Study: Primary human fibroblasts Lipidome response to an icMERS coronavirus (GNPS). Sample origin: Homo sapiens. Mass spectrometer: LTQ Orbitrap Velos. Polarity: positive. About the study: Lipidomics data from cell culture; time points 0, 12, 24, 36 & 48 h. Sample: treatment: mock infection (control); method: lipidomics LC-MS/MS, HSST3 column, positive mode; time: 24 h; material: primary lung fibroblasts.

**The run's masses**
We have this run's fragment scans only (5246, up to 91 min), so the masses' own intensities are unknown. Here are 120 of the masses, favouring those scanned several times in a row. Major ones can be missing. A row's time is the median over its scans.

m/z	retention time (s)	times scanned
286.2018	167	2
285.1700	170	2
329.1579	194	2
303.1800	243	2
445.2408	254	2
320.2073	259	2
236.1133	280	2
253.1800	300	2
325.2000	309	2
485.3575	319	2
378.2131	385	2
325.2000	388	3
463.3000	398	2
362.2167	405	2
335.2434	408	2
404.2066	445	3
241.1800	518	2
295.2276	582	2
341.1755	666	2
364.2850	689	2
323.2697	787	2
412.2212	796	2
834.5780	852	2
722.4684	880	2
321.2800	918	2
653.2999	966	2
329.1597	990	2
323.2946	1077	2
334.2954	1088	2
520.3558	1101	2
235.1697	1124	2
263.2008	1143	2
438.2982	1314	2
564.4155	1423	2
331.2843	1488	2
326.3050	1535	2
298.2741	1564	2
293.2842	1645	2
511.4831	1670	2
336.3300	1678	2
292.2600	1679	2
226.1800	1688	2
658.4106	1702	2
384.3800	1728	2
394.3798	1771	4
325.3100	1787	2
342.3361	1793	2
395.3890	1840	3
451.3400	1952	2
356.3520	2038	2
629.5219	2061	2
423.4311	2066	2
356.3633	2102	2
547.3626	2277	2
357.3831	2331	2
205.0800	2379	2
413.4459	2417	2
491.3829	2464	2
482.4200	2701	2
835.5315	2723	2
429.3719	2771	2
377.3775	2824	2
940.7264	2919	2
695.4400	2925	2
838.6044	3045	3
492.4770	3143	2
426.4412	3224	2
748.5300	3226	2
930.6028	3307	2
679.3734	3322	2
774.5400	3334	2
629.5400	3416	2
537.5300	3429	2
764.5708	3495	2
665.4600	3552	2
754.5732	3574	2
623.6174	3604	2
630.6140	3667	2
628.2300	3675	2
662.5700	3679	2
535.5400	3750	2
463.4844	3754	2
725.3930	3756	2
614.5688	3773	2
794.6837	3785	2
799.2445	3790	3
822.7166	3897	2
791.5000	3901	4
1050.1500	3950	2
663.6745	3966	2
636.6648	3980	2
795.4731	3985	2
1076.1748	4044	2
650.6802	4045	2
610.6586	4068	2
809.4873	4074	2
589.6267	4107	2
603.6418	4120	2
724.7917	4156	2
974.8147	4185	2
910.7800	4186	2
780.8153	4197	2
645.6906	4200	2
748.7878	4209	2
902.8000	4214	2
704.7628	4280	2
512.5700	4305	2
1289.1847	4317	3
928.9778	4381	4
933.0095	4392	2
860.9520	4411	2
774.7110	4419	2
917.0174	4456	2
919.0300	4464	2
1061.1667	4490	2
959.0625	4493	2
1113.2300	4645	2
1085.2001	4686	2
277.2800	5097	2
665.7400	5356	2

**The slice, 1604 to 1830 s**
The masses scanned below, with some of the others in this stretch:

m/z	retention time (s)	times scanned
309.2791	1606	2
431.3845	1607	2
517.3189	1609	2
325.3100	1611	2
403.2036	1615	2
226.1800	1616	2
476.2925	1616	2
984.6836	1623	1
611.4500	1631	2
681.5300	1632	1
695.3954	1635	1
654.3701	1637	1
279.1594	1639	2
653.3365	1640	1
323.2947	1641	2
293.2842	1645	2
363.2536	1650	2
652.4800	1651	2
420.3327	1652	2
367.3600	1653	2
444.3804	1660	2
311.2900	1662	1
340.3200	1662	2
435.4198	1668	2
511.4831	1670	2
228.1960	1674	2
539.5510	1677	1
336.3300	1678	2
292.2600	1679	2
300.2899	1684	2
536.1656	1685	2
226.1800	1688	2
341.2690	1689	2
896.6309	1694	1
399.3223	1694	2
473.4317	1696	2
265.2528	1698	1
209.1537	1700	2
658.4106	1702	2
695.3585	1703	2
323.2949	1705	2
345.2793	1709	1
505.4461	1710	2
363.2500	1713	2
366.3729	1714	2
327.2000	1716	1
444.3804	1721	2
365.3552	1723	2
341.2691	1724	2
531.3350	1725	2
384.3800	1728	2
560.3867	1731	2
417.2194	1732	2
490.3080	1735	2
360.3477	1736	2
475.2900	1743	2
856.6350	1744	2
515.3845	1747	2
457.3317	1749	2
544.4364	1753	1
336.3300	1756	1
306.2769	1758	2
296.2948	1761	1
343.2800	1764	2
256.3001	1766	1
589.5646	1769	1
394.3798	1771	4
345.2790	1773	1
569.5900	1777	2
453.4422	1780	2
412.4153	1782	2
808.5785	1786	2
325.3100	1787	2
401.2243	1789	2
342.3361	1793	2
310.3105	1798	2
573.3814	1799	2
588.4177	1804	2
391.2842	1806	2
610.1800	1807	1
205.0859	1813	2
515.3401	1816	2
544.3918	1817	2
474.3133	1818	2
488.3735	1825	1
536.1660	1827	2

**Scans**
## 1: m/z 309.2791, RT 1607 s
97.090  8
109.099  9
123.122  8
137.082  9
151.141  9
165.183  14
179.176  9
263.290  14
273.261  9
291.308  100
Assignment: The ion is C20H37O2+. This scan alone may not settle the call. Some main peaks are unassigned, so the spectrum may be mixed.

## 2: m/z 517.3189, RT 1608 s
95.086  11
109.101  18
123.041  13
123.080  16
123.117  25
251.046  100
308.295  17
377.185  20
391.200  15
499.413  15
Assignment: Low-mass fragments fit 123.117 C9H15+, 109.101 C8H13+, 95.086 C7H11+.

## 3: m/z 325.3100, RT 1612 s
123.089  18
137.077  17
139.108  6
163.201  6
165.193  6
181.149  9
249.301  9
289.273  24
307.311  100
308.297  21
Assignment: Best ion formula, uncertain: C21H41O2+. This scan alone may not settle the call. Some main peaks are unassigned, so the spectrum may be mixed.

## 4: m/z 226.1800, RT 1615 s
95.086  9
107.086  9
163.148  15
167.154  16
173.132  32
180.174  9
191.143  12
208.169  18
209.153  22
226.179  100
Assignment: Assigned ions: 209.153 C13H21O2+, 173.132 C13H17+. The ion is C13H24NO2+. (p = 1.00)

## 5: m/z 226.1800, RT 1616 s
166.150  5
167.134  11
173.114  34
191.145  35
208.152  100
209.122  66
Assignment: The ion is C13H24NO2+. This scan alone may not settle the call. Some main peaks are unassigned, so the spectrum may be mixed.

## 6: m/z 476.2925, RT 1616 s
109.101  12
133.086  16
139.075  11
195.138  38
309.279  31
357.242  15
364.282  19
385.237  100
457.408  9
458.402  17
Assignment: Low-mass fragments fit 109.101 C8H13+.

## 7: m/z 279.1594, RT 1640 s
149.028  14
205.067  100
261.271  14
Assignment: The ion is C16H23O4+. This scan alone may not settle the call. Some main peaks are unassigned, so the spectrum may be mixed.

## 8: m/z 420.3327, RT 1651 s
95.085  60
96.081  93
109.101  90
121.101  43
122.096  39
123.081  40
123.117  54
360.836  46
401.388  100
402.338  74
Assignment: Low-mass fragments fit 123.117 C9H15+, 121.101 C9H13+, 109.101 C8H13+, 96.081 C6H10N+, 95.085 C7H11+.

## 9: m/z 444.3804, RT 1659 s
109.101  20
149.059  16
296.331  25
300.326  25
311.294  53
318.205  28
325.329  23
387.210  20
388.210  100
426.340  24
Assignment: Low-mass fragments fit 109.101 C8H13+.

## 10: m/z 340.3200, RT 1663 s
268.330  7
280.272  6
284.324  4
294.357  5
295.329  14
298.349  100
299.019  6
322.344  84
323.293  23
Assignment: Mass differences fit NH3 to 323.293. Best ion formula, uncertain: C21H42NO2+. Some main peaks are unassigned, so the spectrum may be mixed.

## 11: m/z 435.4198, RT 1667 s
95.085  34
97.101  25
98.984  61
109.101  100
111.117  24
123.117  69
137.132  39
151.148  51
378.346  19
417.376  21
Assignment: Low-mass fragments fit 151.148 C11H19+, 137.132 C10H17+, 123.117 C9H15+, 109.101 C8H13+, 95.085 C7H11+.

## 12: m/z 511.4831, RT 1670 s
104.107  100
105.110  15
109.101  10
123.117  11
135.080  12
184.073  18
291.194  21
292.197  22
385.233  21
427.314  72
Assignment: Low-mass fragments fit 123.117 C9H15+, 109.101 C8H13+, 104.107 C5H14NO+. Often a marker: 104.107 (choline); isomers are possible.

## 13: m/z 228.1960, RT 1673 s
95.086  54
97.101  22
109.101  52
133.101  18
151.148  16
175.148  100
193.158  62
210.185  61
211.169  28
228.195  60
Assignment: The ion is C13H26NO2+. (p = 1.00)

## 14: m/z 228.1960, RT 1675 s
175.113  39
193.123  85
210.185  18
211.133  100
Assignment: Mass differences fit H2O to 210.185. The ion is C13H26NO2+. This scan alone may not settle the call. Some main peaks are unassigned, so the spectrum may be mixed.

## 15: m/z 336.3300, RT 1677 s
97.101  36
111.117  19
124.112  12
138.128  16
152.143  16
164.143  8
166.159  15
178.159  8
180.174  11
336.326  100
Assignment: Low-mass fragments fit 124.112 C8H14N+, 111.117 C8H15+, 97.101 C7H13+.

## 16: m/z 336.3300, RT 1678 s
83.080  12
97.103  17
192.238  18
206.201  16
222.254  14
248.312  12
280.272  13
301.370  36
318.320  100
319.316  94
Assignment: Mass differences fit H2O to 318.320. Low-mass fragments fit 97.103 C7H13+.

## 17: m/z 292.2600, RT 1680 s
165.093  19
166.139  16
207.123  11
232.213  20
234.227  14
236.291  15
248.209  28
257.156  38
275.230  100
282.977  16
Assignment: Unassigned.

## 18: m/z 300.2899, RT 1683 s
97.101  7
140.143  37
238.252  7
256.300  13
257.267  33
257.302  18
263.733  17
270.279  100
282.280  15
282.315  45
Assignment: Mass differences fit H2O to 282.280, CH2O to 270.279, CO2 to 256.300. Fragments: 282.280 C18H36NO+, 270.279 C17H36NO+, 256.300 C17H38N+, 238.252 C16H32N+, 140.143 C9H18N+, 97.101 C7H13+. Best ion formula, uncertain: C18H38NO2+. (p = 0.83)

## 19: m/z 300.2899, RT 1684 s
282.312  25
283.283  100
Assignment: Best ion formula, uncertain: C18H38NO2+. Some main peaks are unassigned, so the spectrum may be mixed.

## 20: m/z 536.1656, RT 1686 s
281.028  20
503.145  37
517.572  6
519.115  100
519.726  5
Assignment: Reads as siloxane background ion. This scan alone may not settle the call. (p = 0.93)

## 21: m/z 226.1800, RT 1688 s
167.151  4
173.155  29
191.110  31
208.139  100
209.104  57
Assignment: The ion is C13H24NO2+. This scan alone may not settle the call. Some main peaks are unassigned, so the spectrum may be mixed.

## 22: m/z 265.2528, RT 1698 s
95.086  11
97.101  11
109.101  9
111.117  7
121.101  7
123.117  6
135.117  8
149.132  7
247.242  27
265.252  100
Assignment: The ion is C18H33O+. (p = 1.00)

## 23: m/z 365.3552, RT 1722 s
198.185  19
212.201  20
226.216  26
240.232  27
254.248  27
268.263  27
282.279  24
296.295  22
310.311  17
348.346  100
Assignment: Unknown.

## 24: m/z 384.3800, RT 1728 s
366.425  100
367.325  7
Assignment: Best ion formula, uncertain: C24H50NO2+. This scan alone may not settle the call. Some main peaks are unassigned, so the spectrum may be mixed.

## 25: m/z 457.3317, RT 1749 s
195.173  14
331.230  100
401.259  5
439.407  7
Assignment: Best ion formula, uncertain: C29H45O4+. Some main peaks are unassigned, so the spectrum may be mixed.

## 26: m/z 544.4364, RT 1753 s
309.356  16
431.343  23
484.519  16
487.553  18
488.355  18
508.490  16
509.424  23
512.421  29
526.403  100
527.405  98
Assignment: Ranked ion formulas (unconfirmed): C34H58NO4+, score 0.28.

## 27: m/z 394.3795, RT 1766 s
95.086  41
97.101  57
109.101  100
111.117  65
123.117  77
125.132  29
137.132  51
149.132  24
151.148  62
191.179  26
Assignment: Low-mass fragments fit 151.148 C11H19+, 123.117 C9H15+, 111.117 C8H15+, 109.101 C8H13+, 97.101 C7H13+. Ranked ion formulas (unconfirmed): C24H48N3O+, score 0.15.

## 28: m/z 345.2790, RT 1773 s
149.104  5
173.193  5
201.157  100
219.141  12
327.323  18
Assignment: The ion is C23H37O2+. This scan alone may not settle the call. Some main peaks are unassigned, so the spectrum may be mixed.

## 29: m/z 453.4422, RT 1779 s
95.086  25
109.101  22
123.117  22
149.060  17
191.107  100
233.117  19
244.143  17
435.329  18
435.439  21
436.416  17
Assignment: Mass differences fit NH3 to 436.416. Best ion formula, uncertain: C28H57N2O2+. This scan alone may not settle the call.

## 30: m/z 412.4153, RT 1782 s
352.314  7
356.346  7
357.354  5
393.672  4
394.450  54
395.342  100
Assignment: Best ion formula, uncertain: C26H54NO2+. This scan alone may not settle the call. Some main peaks are unassigned, so the spectrum may be mixed.

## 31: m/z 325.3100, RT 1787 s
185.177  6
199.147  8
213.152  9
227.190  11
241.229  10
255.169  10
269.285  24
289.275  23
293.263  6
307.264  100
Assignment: The ion is C21H41O2+. This scan alone may not settle the call. Some main peaks are unassigned, so the spectrum may be mixed.

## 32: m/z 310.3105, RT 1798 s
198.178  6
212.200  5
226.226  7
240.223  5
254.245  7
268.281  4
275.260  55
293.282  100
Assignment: Best ion formula, uncertain: C20H40NO+. (p = 0.78)

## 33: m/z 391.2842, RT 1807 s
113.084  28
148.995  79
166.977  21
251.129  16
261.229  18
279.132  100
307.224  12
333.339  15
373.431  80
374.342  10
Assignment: The ion is C24H39O4+. This scan alone may not settle the call. Some main peaks are unassigned, so the spectrum may be mixed.

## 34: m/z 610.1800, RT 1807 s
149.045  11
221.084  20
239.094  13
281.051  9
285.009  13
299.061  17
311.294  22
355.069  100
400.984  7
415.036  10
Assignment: Reads as siloxane background ion. (p = 0.95)

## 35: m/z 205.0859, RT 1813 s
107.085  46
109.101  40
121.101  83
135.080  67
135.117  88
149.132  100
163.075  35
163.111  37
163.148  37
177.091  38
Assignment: Mass differences fit CO to 177.091, C2H2O to 163.075. The ion is C12H13O3+.

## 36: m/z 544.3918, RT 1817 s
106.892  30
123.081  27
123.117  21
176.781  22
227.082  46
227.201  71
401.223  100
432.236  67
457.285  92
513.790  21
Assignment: Low-mass fragments fit 123.117 C9H15+, 123.081 C8H11O+.

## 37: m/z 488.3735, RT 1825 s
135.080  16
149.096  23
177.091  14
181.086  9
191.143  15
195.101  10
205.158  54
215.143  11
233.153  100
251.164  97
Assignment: Fragments: 251.164 C15H23O3+, 233.153 C15H21O2+, 205.158 C14H21O+. Likely formula C30H46O4 ([M+NH4]+, ion C30H50NO4+). (p = 0.97)

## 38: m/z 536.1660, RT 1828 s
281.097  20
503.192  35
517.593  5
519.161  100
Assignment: Reads as siloxane background ion. This scan alone may not settle the call. (p = 0.93)

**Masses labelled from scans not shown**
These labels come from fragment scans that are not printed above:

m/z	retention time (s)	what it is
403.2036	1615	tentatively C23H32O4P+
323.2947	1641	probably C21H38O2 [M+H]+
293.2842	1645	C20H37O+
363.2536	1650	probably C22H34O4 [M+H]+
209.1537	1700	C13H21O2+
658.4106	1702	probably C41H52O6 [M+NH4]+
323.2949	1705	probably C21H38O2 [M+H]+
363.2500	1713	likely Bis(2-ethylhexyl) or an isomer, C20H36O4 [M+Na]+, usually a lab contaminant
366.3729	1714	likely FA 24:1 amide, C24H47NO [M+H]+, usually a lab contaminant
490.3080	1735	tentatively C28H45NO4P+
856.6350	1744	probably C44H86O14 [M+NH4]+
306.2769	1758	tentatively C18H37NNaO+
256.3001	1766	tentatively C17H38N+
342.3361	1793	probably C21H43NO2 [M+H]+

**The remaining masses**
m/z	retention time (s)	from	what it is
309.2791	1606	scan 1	probably C20H37O2+ (the spectrum may be mixed)
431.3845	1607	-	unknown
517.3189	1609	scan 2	unknown
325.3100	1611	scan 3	tentatively C21H41O2+ (the spectrum may be mixed)
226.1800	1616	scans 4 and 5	C13H24NO2+
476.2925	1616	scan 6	unknown
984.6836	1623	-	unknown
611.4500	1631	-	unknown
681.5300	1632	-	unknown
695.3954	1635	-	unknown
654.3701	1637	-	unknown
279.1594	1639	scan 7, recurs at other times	probably C16H23O4+ (the spectrum may be mixed) (perhaps background, or a peak's tail)
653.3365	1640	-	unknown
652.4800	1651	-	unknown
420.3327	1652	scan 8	unknown
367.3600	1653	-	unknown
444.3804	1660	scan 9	unknown
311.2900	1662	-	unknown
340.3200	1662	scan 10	tentatively C21H42NO2+ (the spectrum may be mixed)
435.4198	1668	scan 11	unknown
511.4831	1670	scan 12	unknown
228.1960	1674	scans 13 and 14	C13H26NO2+
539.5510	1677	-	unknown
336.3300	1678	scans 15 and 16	unknown
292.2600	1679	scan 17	unknown
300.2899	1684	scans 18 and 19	tentatively C18H38NO2+
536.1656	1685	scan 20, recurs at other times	probably a siloxane background ion (perhaps background, or a peak's tail)
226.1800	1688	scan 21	probably C13H24NO2+ (the spectrum may be mixed)
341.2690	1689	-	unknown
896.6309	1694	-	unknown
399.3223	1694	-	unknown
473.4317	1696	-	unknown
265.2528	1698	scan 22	C18H33O+
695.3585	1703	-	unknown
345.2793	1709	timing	probably [M+Na]+ of the molecule that gives 323.2949 (C21H38O2)
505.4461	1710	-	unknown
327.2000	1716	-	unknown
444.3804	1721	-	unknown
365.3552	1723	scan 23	unknown
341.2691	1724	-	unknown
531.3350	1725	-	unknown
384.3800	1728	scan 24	tentatively C24H50NO2+ (the spectrum may be mixed)
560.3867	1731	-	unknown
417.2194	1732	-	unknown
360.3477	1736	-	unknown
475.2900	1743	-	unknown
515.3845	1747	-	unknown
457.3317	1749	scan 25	tentatively C29H45O4+ (the spectrum may be mixed)
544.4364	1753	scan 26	unknown
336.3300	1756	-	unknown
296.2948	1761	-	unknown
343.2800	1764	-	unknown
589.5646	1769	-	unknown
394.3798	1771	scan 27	unknown
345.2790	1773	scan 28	probably C23H37O2+ (the spectrum may be mixed)
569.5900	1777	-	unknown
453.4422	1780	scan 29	tentatively C28H57N2O2+
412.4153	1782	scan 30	tentatively C26H54NO2+ (the spectrum may be mixed)
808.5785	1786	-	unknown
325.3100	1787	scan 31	probably C21H41O2+ (the spectrum may be mixed)
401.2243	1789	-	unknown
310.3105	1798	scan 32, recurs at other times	tentatively C20H40NO+ (perhaps background, or a peak's tail)
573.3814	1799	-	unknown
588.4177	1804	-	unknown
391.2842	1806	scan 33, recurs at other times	probably C24H39O4+ (the spectrum may be mixed) (perhaps background, or a peak's tail)
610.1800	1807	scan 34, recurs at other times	probably a siloxane background ion (perhaps background, or a peak's tail)
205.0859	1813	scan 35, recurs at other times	probably C12H13O3+ (perhaps background, or a peak's tail)
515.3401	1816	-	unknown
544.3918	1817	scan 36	unknown
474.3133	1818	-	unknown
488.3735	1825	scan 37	probably C30H46O4 [M+NH4]+
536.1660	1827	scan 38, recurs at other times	probably a siloxane background ion (perhaps background, or a peak's tail)

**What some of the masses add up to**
- At 1705 s, 2 masses probably come from one molecule, C21H38O2: 323.2949 [M+H]+ and 345.2793 [M+Na]+.